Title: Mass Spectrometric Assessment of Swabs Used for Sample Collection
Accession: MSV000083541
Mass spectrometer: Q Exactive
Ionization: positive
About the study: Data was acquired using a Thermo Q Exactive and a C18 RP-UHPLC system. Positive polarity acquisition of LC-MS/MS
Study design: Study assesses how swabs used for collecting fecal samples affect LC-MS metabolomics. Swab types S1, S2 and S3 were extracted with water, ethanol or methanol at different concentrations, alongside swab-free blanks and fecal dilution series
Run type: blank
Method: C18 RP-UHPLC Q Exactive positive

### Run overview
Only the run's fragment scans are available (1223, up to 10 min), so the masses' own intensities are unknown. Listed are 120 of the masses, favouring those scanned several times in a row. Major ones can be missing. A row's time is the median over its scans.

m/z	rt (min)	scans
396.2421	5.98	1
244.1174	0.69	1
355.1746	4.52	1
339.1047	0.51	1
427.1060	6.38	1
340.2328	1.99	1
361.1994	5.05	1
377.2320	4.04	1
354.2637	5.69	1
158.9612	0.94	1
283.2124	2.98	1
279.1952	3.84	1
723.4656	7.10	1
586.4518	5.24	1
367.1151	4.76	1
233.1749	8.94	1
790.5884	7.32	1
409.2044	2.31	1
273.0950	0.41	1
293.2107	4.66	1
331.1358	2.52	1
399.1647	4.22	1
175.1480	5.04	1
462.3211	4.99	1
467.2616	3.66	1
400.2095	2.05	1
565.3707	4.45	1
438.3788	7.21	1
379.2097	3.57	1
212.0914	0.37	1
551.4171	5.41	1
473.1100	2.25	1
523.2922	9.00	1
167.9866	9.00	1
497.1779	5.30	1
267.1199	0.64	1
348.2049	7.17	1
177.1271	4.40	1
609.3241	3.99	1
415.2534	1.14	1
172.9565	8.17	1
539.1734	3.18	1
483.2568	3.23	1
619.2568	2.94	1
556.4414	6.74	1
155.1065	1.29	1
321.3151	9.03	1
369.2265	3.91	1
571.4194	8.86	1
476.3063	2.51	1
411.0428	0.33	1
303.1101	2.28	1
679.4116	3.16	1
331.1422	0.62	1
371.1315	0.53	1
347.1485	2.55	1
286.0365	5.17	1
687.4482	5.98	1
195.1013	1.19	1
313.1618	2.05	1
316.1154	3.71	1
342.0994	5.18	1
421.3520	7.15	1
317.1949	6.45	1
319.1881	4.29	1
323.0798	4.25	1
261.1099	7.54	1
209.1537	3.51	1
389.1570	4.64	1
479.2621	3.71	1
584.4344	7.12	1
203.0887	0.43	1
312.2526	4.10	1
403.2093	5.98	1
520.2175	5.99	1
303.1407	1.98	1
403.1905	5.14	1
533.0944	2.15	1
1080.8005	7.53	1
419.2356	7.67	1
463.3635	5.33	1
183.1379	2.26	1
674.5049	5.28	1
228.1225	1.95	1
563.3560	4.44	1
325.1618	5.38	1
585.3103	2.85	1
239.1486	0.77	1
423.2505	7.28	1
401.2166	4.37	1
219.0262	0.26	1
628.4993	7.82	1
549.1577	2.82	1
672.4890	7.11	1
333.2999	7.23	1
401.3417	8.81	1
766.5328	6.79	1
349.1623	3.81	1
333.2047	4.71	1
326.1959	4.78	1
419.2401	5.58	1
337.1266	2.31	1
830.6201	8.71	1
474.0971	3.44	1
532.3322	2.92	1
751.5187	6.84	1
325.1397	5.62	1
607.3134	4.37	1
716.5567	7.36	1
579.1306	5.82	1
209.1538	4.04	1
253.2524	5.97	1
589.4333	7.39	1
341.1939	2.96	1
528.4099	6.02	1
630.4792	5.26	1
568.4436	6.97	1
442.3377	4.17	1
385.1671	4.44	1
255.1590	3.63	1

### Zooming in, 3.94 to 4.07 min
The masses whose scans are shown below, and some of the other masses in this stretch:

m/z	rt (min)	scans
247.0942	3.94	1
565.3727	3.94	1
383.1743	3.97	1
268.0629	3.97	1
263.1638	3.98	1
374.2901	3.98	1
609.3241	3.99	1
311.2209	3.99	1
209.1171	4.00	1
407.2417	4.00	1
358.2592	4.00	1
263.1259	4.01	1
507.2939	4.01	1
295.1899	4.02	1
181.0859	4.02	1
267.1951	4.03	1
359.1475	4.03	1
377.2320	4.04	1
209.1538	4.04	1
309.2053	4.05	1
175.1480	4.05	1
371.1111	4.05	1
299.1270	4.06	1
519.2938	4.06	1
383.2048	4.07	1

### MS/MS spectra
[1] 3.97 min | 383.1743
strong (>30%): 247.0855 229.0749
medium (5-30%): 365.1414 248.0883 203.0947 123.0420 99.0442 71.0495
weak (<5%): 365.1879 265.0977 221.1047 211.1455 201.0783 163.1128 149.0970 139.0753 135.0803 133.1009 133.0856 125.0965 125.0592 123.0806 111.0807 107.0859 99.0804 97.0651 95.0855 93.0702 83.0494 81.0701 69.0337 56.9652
Tentative formulas, best first: C17H27N4O4S+, score 0.10. By mass alone: 99.0442 C5H7O2+, 71.0495 C4H7O+.

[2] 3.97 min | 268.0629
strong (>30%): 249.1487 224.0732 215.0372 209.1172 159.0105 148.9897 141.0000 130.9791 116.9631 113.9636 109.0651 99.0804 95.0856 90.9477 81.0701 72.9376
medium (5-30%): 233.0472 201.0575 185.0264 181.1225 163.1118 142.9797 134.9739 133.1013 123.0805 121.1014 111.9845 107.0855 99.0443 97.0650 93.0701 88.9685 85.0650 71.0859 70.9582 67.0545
Reads as iron adduct ion (FeC11H18NO3+). This scan alone may not settle the call.

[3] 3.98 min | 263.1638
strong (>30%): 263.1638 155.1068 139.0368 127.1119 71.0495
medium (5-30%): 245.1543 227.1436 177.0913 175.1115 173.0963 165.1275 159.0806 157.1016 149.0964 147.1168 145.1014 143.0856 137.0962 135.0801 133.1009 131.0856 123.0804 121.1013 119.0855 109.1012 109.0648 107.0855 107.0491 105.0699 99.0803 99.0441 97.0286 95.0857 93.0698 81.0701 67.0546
Composition C16H23O3+; not identified further.
Peak assignments: 67.0546: C5H7+ (loss of C11H16O3) | 71.0495: C4H7O+ (loss of C12H16O2) | 81.0701: C6H9+ (loss of C10H14O3) | 93.0698: C7H9+ (loss of C9H14O3) | 95.0857: C7H11+ (loss of C9H12O3) | 97.0286: C5H5O2+ (loss of C11H18O) | 99.0441: C5H7O2+ (loss of C11H16O) | 99.0803: C6H11O+ (loss of C10H12O2) | 105.0699: C8H9+ (loss of C8H14O3) | 107.0491: C7H7O+ (loss of C9H16O2) | 107.0855: C8H11+ (loss of C8H12O3) | 109.0648: C7H9O+ (loss of C9H14O2) | 109.1012: C8H13+ (loss of C8H10O3) | 119.0855: C9H11+ (loss of C7H12O3) | 121.1013: C9H13+ (loss of C7H10O3) | 123.0804: C8H11O+ (loss of C8H12O2) | 127.1119: C8H15O+ (loss of C8H8O2) | 131.0856: C10H11+ (loss of C6H12O3) | 133.1009: C10H13+ (loss of C6H10O3) | 135.0801: C9H11O+ (loss of C7H12O2) | 137.0962: C9H13O+ (loss of C7H10O2) | 143.0856: C11H11+ (loss of C5H12O3) | 145.1014: C11H13+ (loss of C5H10O3) | 147.1168: C11H15+ (loss of C5H8O3) | 149.0964: C10H13O+ (loss of C6H10O2) | 155.1068: C9H15O2+ (loss of C7H8O) | 157.1016: C12H13+ (loss of C4H10O3) | 159.0806: C11H11O+ (loss of C5H12O2) | 165.1275: C11H17O+ (loss of C5H6O2) | 173.0963: C12H13O+ (loss of C4H10O2) | 175.1115: C12H15O+ (loss of C4H8O2) | 177.0913: C11H13O2+ (loss of C5H10O) | 227.1436: C16H19O+ (loss of 2 H2O) | 245.1543: C16H21O2+ (loss of H2O) | 263.1638: C16H23O3+ precursor

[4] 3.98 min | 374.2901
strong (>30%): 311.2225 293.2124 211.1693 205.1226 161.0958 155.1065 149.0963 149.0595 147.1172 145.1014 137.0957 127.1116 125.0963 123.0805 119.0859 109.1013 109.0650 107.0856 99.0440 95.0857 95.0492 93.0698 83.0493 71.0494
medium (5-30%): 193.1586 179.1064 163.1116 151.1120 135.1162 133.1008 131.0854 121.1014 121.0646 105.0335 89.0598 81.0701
Formula only (level 4): ion C20H40NO5+; adduct uncertain.
Peak assignments: 71.0494: C4H7O+ | 81.0701: C6H9+ | 83.0493: C5H7O+ | 93.0698: C7H9+ | 95.0492: C6H7O+ | 95.0857: C7H11+ | 99.0440: C5H7O2+ | 105.0335: C7H5O+ | 107.0856: C8H11+ | 109.0650: C7H9O+ | 109.1013: C8H13+ | 119.0859: C9H11+ | 121.0646: C8H9O+ | 121.1014: C9H13+ | 123.0805: C8H11O+ | 125.0963: C8H13O+ | 127.1116: C8H15O+ | 131.0854: C10H11+ | 133.1008: C10H13+ | 135.1162: C10H15+ | 137.0957: C9H13O+ | 145.1014: C11H13+ | 147.1172: C11H15+ | 149.0595: C9H9O2+ | 149.0963: C10H13O+ | 151.1120: C10H15O+ | 155.1065: C9H15O2+ | 161.0958: C11H13O+ | 163.1116: C11H15O+ | 179.1064: C11H15O2+ | 193.1586: C13H21O+ | 205.1226: C13H17O2+ | 211.1693: C13H23O2+ (loss of C7H17NO3) | 293.2124: C18H29O3+ | 311.2225: C18H31O4+

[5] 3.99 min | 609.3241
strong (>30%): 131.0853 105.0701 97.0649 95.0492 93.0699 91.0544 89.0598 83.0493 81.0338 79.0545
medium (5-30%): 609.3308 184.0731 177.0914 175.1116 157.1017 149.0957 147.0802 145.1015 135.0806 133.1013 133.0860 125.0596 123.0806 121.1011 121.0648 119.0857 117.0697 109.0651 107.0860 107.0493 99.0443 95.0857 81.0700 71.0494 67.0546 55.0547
Level 4: C32H49O11+.
Peak assignments: 55.0547: C4H7+ | 67.0546: C5H7+ | 71.0494: C4H7O+ | 79.0545: C6H7+ | 81.0338: C5H5O+ | 81.0700: C6H9+ | 83.0493: C5H7O+ | 89.0598: C4H9O2+ | 91.0544: C7H7+ | 93.0699: C7H9+ | 95.0492: C6H7O+ | 95.0857: C7H11+ | 97.0649: C6H9O+ | 99.0443: C5H7O2+ | 105.0701: C8H9+ | 107.0493: C7H7O+ | 107.0860: C8H11+ | 109.0651: C7H9O+ | 117.0697: C9H9+ | 119.0857: C9H11+ | 121.0648: C8H9O+ | 121.1011: C9H13+ | 123.0806: C8H11O+ | 125.0596: C7H9O2+ | 131.0853: C10H11+ | 133.0860: C6H13O3+ | 133.1013: C10H13+ | 135.0806: C9H11O+ | 145.1015: C11H13+ | 147.0802: C10H11O+ | 149.0957: C10H13O+ | 157.1017: C12H13+ | 175.1116: C12H15O+ | 177.0914: C11H13O2+ | 609.3308: C32H49O11+ precursor

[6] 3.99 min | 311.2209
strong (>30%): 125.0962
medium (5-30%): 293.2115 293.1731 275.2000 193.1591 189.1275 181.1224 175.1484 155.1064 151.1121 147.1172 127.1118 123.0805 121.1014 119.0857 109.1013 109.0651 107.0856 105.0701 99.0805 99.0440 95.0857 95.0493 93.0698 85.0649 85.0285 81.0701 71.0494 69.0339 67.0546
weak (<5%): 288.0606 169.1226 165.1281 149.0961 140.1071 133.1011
Composition C18H31O4+; not identified further.
Peak assignments: 67.0546: C5H7+ | 69.0339: C4H5O+ | 71.0494: C4H7O+ | 81.0701: C6H9+ | 85.0285: C4H5O2+ | 85.0649: C5H9O+ | 93.0698: C7H9+ | 95.0493: C6H7O+ | 95.0857: C7H11+ | 99.0440: C5H7O2+ | 99.0805: C6H11O+ | 105.0701: C8H9+ | 107.0856: C8H11+ | 109.0651: C7H9O+ | 109.1013: C8H13+ | 119.0857: C9H11+ (loss of C9H20O4) | 121.1014: C9H13+ (loss of C9H18O4) | 123.0805: C8H11O+ (loss of C10H20O3) | 125.0962: C8H13O+ (loss of C10H18O3) | 127.1118: C8H15O+ (loss of C10H16O3) | 133.1011: C10H13+ (loss of C8H18O4) | 147.1172: C11H15+ (loss of C7H16O4) | 149.0961: C10H13O+ (loss of C8H18O3) | 151.1121: C10H15O+ (loss of C8H16O3) | 155.1064: C9H15O2+ (loss of C9H16O2) | 165.1281: C11H17O+ (loss of C7H14O3) | 169.1226: C10H17O2+ (loss of C8H14O2) | 175.1484: C13H19+ (loss of C5H12O4) | 181.1224: C11H17O2+ (loss of C7H14O2) | 193.1591: C13H21O+ (loss of C5H10O3) | 275.2000: C18H27O2+ (loss of 2 H2O) | 293.2115: C18H29O3+ (loss of H2O)

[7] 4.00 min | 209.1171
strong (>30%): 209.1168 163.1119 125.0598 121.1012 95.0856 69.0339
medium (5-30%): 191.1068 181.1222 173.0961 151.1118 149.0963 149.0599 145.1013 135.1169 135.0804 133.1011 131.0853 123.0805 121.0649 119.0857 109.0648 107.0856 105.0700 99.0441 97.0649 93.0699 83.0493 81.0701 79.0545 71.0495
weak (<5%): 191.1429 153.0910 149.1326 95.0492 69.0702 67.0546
Composition C12H17O3+; not identified further.
Peak assignments: 67.0546: C5H7+ (loss of C7H10O3) | 69.0339: C4H5O+ (loss of C8H12O2) | 69.0702: C5H9+ (loss of C7H8O3) | 71.0495: C4H7O+ (loss of C8H10O2) | 79.0545: C6H7+ (loss of C6H10O3) | 81.0701: C6H9+ (loss of C6H8O3) | 83.0493: C5H7O+ (loss of C7H10O2) | 93.0699: C7H9+ (loss of C5H8O3) | 95.0492: C6H7O+ (loss of C6H10O2) | 95.0856: C7H11+ (loss of C5H6O3) | 97.0649: C6H9O+ (loss of C6H8O2) | 99.0441: C5H7O2+ (loss of C7H10O) | 105.0700: C8H9+ (loss of C4H8O3) | 107.0856: C8H11+ (loss of C4H6O3) | 109.0648: C7H9O+ (loss of C5H8O2) | 119.0857: C9H11+ (loss of C3H6O3) | 121.0649: C8H9O+ (loss of C4H8O2) | 121.1012: C9H13+ (loss of C3H4O3) | 123.0805: C8H11O+ (loss of C4H6O2) | 125.0598: C7H9O2+ (loss of C5H8O) | 131.0853: C10H11+ (loss of C2H6O3) | 133.1011: C10H13+ (loss of C2H4O3) | 135.0804: C9H11O+ (loss of C3H6O2) | 135.1169: C10H15+ (loss of C2H2O3) | 145.1013: C11H13+ (loss of CH2O2 + H2O) | 149.0599: C9H9O2+ (loss of C3H8O) | 149.0963: C10H13O+ (loss of C2H4O2) | 151.1118: C10H15O+ (loss of C2H2O2) | 153.0910: C9H13O2+ (loss of C3H4O) | 163.1119: C11H15O+ (loss of CH2O2) | 173.0961: C12H13O+ (loss of 2 H2O) | 181.1222: C11H17O2+ (loss of CO) | 191.1068: C12H15O2+ (loss of H2O) | 209.1168: C12H17O3+ precursor

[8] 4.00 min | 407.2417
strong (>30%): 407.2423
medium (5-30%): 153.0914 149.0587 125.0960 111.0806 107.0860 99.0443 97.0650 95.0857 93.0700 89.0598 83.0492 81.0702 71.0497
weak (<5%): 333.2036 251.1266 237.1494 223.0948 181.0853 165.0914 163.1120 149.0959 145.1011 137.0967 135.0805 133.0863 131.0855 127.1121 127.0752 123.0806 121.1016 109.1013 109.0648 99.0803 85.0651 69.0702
Ion formula probably C23H35O6+.
Peak assignments: 69.0702: C5H9+ | 71.0497: C4H7O+ | 81.0702: C6H9+ | 83.0492: C5H7O+ | 85.0651: C5H9O+ | 93.0700: C7H9+ | 95.0857: C7H11+ | 97.0650: C6H9O+ | 99.0443: C5H7O2+ | 99.0803: C6H11O+ | 107.0860: C8H11+ | 109.0648: C7H9O+ | 109.1013: C8H13+ | 111.0806: C7H11O+ | 121.1016: C9H13+ | 123.0806: C8H11O+ | 125.0960: C8H13O+ | 127.0752: C7H11O2+ | 127.1121: C8H15O+ | 131.0855: C10H11+ | 135.0805: C9H11O+ | 137.0967: C9H13O+ | 145.1011: C11H13+ | 149.0959: C10H13O+ | 153.0914: C9H13O2+ | 163.1120: C11H15O+ | 165.0914: C10H13O2+ | 181.0853: C10H13O3+ | 237.1494: C14H21O3+ (loss of C9H14O3) | 407.2423: C23H35O6+ precursor

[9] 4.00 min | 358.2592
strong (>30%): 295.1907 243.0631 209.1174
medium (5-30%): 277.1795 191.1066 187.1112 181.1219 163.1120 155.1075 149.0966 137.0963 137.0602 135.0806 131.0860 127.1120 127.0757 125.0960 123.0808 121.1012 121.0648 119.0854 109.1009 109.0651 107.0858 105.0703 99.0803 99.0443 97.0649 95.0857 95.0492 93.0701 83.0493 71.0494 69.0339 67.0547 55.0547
By mass alone: 149.0966 C10H13O+, 137.0963 C9H13O+, 137.0602 C8H9O2+, 135.0806 C9H11O+, 131.0860 C10H11+, 127.1120 C8H15O+, 127.0757 C7H11O2+, 125.0960 C8H13O+, 123.0808 C8H11O+, 121.1012 C9H13+, 121.0648 C8H9O+, 119.0854 C9H11+, 109.1009 C8H13+, 109.0651 C7H9O+, 107.0858 C8H11+, 105.0703 C8H9+, 99.0803 C6H11O+, 99.0443 C5H7O2+, 97.0649 C6H9O+, 95.0857 C7H11+, 95.0492 C6H7O+, 93.0701 C7H9+, 83.0493 C5H7O+, 71.0494 C4H7O+, 69.0339 C4H5O+, 67.0547 C5H7+, 55.0547 C4H7+.

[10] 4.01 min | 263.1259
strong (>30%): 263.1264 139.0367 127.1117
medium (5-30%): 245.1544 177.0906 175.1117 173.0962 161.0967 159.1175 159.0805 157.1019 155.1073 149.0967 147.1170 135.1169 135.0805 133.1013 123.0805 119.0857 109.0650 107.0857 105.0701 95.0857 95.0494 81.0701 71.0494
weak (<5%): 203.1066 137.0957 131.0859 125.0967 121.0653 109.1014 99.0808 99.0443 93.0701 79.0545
By mass alone: 155.1073 C9H15O2+, 149.0967 C10H13O+, 147.1170 C11H15+, 135.1169 C10H15+, 135.0805 C9H11O+, 133.1013 C10H13+, 127.1117 C8H15O+, 123.0805 C8H11O+, 119.0857 C9H11+, 109.0650 C7H9O+, 107.0857 C8H11+, 105.0701 C8H9+, 95.0857 C7H11+, 95.0494 C6H7O+, 81.0701 C6H9+, 71.0494 C4H7O+.

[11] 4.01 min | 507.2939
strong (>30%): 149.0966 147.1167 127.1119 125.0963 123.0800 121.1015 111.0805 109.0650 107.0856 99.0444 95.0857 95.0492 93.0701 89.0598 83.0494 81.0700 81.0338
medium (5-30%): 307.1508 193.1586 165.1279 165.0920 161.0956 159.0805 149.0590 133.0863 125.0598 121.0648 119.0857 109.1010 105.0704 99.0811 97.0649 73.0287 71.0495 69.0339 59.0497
Tentative formulas, best first: C28H43O8+, score 0.78. If C28H43O8+: assigned product ions: 193.1586 C13H21O+, 165.1279 C11H17O+, 165.0920 C10H13O2+, 161.0956 C11H13O+, 159.0805 C11H11O+, 149.0966 C10H13O+, 149.0590 C9H9O2+, 147.1167 C11H15+, 127.1119 C8H15O+, 125.0963 C8H13O+, 125.0598 C7H9O2+, 123.0800 C8H11O+, 121.1015 C9H13+, 121.0648 C8H9O+, 119.0857 C9H11+, 111.0805 C7H11O+, 109.1010 C8H13+, 109.0650 C7H9O+, 107.0856 C8H11+, 105.0704 C8H9+, 99.0811 C6H11O+, 99.0444 C5H7O2+, 97.0649 C6H9O+, 95.0857 C7H11+, 95.0492 C6H7O+, 93.0701 C7H9+, 83.0494 C5H7O+, 81.0700 C6H9+, 81.0338 C5H5O+, 73.0287 C3H5O2+, 71.0495 C4H7O+, 69.0339 C4H5O+, 59.0497 C3H7O+.

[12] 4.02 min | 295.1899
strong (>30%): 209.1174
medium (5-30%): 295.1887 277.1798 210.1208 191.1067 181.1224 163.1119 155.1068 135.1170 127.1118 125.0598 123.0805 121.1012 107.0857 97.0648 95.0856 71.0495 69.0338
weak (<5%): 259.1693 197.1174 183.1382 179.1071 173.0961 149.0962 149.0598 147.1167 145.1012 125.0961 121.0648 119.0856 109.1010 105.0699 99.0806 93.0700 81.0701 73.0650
Composition C17H27O4+; not identified further.
Peak assignments: 69.0338: C4H5O+ | 71.0495: C4H7O+ | 81.0701: C6H9+ | 93.0700: C7H9+ | 95.0856: C7H11+ | 97.0648: C6H9O+ (loss of C11H18O3) | 99.0806: C6H11O+ (loss of C11H16O3) | 107.0857: C8H11+ (loss of C9H16O4) | 119.0856: C9H11+ (loss of C8H16O4) | 121.0648: C8H9O+ (loss of C9H18O3) | 121.1012: C9H13+ (loss of C8H14O4) | 123.0805: C8H11O+ (loss of C9H16O3) | 125.0598: C7H9O2+ (loss of C10H18O2) | 127.1118: C8H15O+ (loss of C9H12O3) | 135.1170: C10H15+ (loss of C7H12O4) | 145.1012: C11H13+ (loss of C6H14O4) | 155.1068: C9H15O2+ (loss of C8H12O2) | 163.1119: C11H15O+ (loss of C6H12O3) | 181.1224: C11H17O2+ (loss of C6H10O2) | 191.1067: C12H15O2+ (loss of C5H12O2) | 197.1174: C11H17O3+ (loss of C6H10O) | 209.1174: C12H17O3+ (loss of C5H10O) | 277.1798: C17H25O3+ (loss of H2O) | 295.1887: C17H27O4+ precursor

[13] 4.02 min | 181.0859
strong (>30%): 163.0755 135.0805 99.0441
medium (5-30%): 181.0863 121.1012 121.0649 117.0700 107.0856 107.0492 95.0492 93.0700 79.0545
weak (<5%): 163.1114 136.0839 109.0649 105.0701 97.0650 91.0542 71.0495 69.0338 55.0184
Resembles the [M+H]+ spectrum of Phloroglucinol (Oc1cc(O)cc(O)c1, m/z 127.0390); the precursor differs by +C4H6. 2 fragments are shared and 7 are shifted. Formula C10H12O3, [M+H]+. The formula is firmer than the structure.
Peak assignments: 71.0495: C4H7O+ (loss of C6H6O2) | 99.0441: C5H7O2+ (loss of C5H6O) | 107.0856: C8H11+ (loss of C2H2O3) | 121.0649: C8H9O+ (loss of C2H4O2) | 135.0805: C9H11O+ (loss of CH2O2) | 163.0755: C10H11O2+ (loss of H2O) | 181.0863: C10H13O3+ precursor

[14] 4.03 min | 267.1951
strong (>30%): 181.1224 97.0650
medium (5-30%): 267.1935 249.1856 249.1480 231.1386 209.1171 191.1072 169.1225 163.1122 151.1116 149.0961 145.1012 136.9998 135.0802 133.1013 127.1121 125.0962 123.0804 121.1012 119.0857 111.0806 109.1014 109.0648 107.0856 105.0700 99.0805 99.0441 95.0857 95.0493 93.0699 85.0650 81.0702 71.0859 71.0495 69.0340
Composition C16H27O3+; not identified further.
Peak assignments: 69.0340: C4H5O+ (loss of C12H22O2) | 71.0495: C4H7O+ (loss of C12H20O2) | 71.0859: C5H11+ (loss of C11H16O3) | 81.0702: C6H9+ (loss of C10H18O3) | 85.0650: C5H9O+ (loss of C11H18O2) | 93.0699: C7H9+ (loss of C9H18O3) | 95.0493: C6H7O+ (loss of C10H20O2) | 95.0857: C7H11+ (loss of C9H16O3) | 97.0650: C6H9O+ (loss of C10H18O2) | 99.0441: C5H7O2+ (loss of C11H20O) | 99.0805: C6H11O+ (loss of C10H16O2) | 105.0700: C8H9+ (loss of C8H18O3) | 107.0856: C8H11+ (loss of C8H16O3) | 109.0648: C7H9O+ (loss of C9H18O2) | 109.1014: C8H13+ (loss of C8H14O3) | 111.0806: C7H11O+ (loss of C9H16O2) | 119.0857: C9H11+ (loss of C7H16O3) | 121.1012: C9H13+ (loss of C7H14O3) | 123.0804: C8H11O+ (loss of C8H16O2) | 125.0962: C8H13O+ (loss of C8H14O2) | 127.1121: C8H15O+ (loss of C8H12O2) | 133.1013: C10H13+ (loss of C6H14O3) | 135.0802: C9H11O+ (loss of C7H16O2) | 145.1012: C11H13+ | 149.0961: C10H13O+ (loss of C6H14O2) | 151.1116: C10H15O+ (loss of C6H12O2) | 163.1122: C11H15O+ (loss of C5H12O2) | 169.1225: C10H17O2+ (loss of C6H10O) | 181.1224: C11H17O2+ (loss of C5H10O) | 209.1171: C12H17O3+ (loss of C4H10) | 249.1856: C16H25O2+ (loss of H2O) | 267.1935: C16H27O3+ precursor

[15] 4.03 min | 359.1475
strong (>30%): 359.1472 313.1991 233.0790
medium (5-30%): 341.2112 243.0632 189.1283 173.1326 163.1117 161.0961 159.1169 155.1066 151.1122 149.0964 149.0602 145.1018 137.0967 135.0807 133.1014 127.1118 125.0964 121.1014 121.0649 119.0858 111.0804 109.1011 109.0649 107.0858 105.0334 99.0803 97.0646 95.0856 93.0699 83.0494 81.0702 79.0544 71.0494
By mass alone: 173.1326 C13H17+, 163.1117 C11H15O+, 159.1169 C12H15+, 155.1066 C9H15O2+, 151.1122 C10H15O+, 149.0964 C10H13O+, 145.1018 C11H13+, 137.0967 C9H13O+, 135.0807 C9H11O+, 133.1014 C10H13+, 127.1118 C8H15O+, 125.0964 C8H13O+, 121.1014 C9H13+, 121.0649 C8H9O+, 119.0858 C9H11+, 111.0804 C7H11O+, 109.1011 C8H13+, 109.0649 C7H9O+, 107.0858 C8H11+, 99.0803 C6H11O+, 97.0646 C6H9O+, 95.0856 C7H11+, 93.0699 C7H9+, 83.0494 C5H7O+, 81.0702 C6H9+, 79.0544 C6H7+, 71.0494 C4H7O+.

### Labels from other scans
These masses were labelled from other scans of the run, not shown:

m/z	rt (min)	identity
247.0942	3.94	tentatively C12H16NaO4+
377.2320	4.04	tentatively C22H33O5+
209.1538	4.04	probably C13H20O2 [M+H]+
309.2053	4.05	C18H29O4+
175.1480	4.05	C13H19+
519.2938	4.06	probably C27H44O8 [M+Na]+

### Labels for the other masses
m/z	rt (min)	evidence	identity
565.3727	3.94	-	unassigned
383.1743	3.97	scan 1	unassigned
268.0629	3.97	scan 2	probably an iron adduct ion
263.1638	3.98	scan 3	C16H23O3+
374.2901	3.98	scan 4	C20H40NO5+
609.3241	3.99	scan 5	C32H49O11+
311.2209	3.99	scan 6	C18H31O4+
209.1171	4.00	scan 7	C12H17O3+
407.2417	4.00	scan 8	tentatively C23H35O6+
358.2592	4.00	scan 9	unassigned
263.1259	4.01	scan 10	unassigned
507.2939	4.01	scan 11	unassigned
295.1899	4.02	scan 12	C17H27O4+
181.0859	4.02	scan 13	probably C10H12O3 [M+H]+
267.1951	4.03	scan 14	C16H27O3+
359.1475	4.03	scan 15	unassigned
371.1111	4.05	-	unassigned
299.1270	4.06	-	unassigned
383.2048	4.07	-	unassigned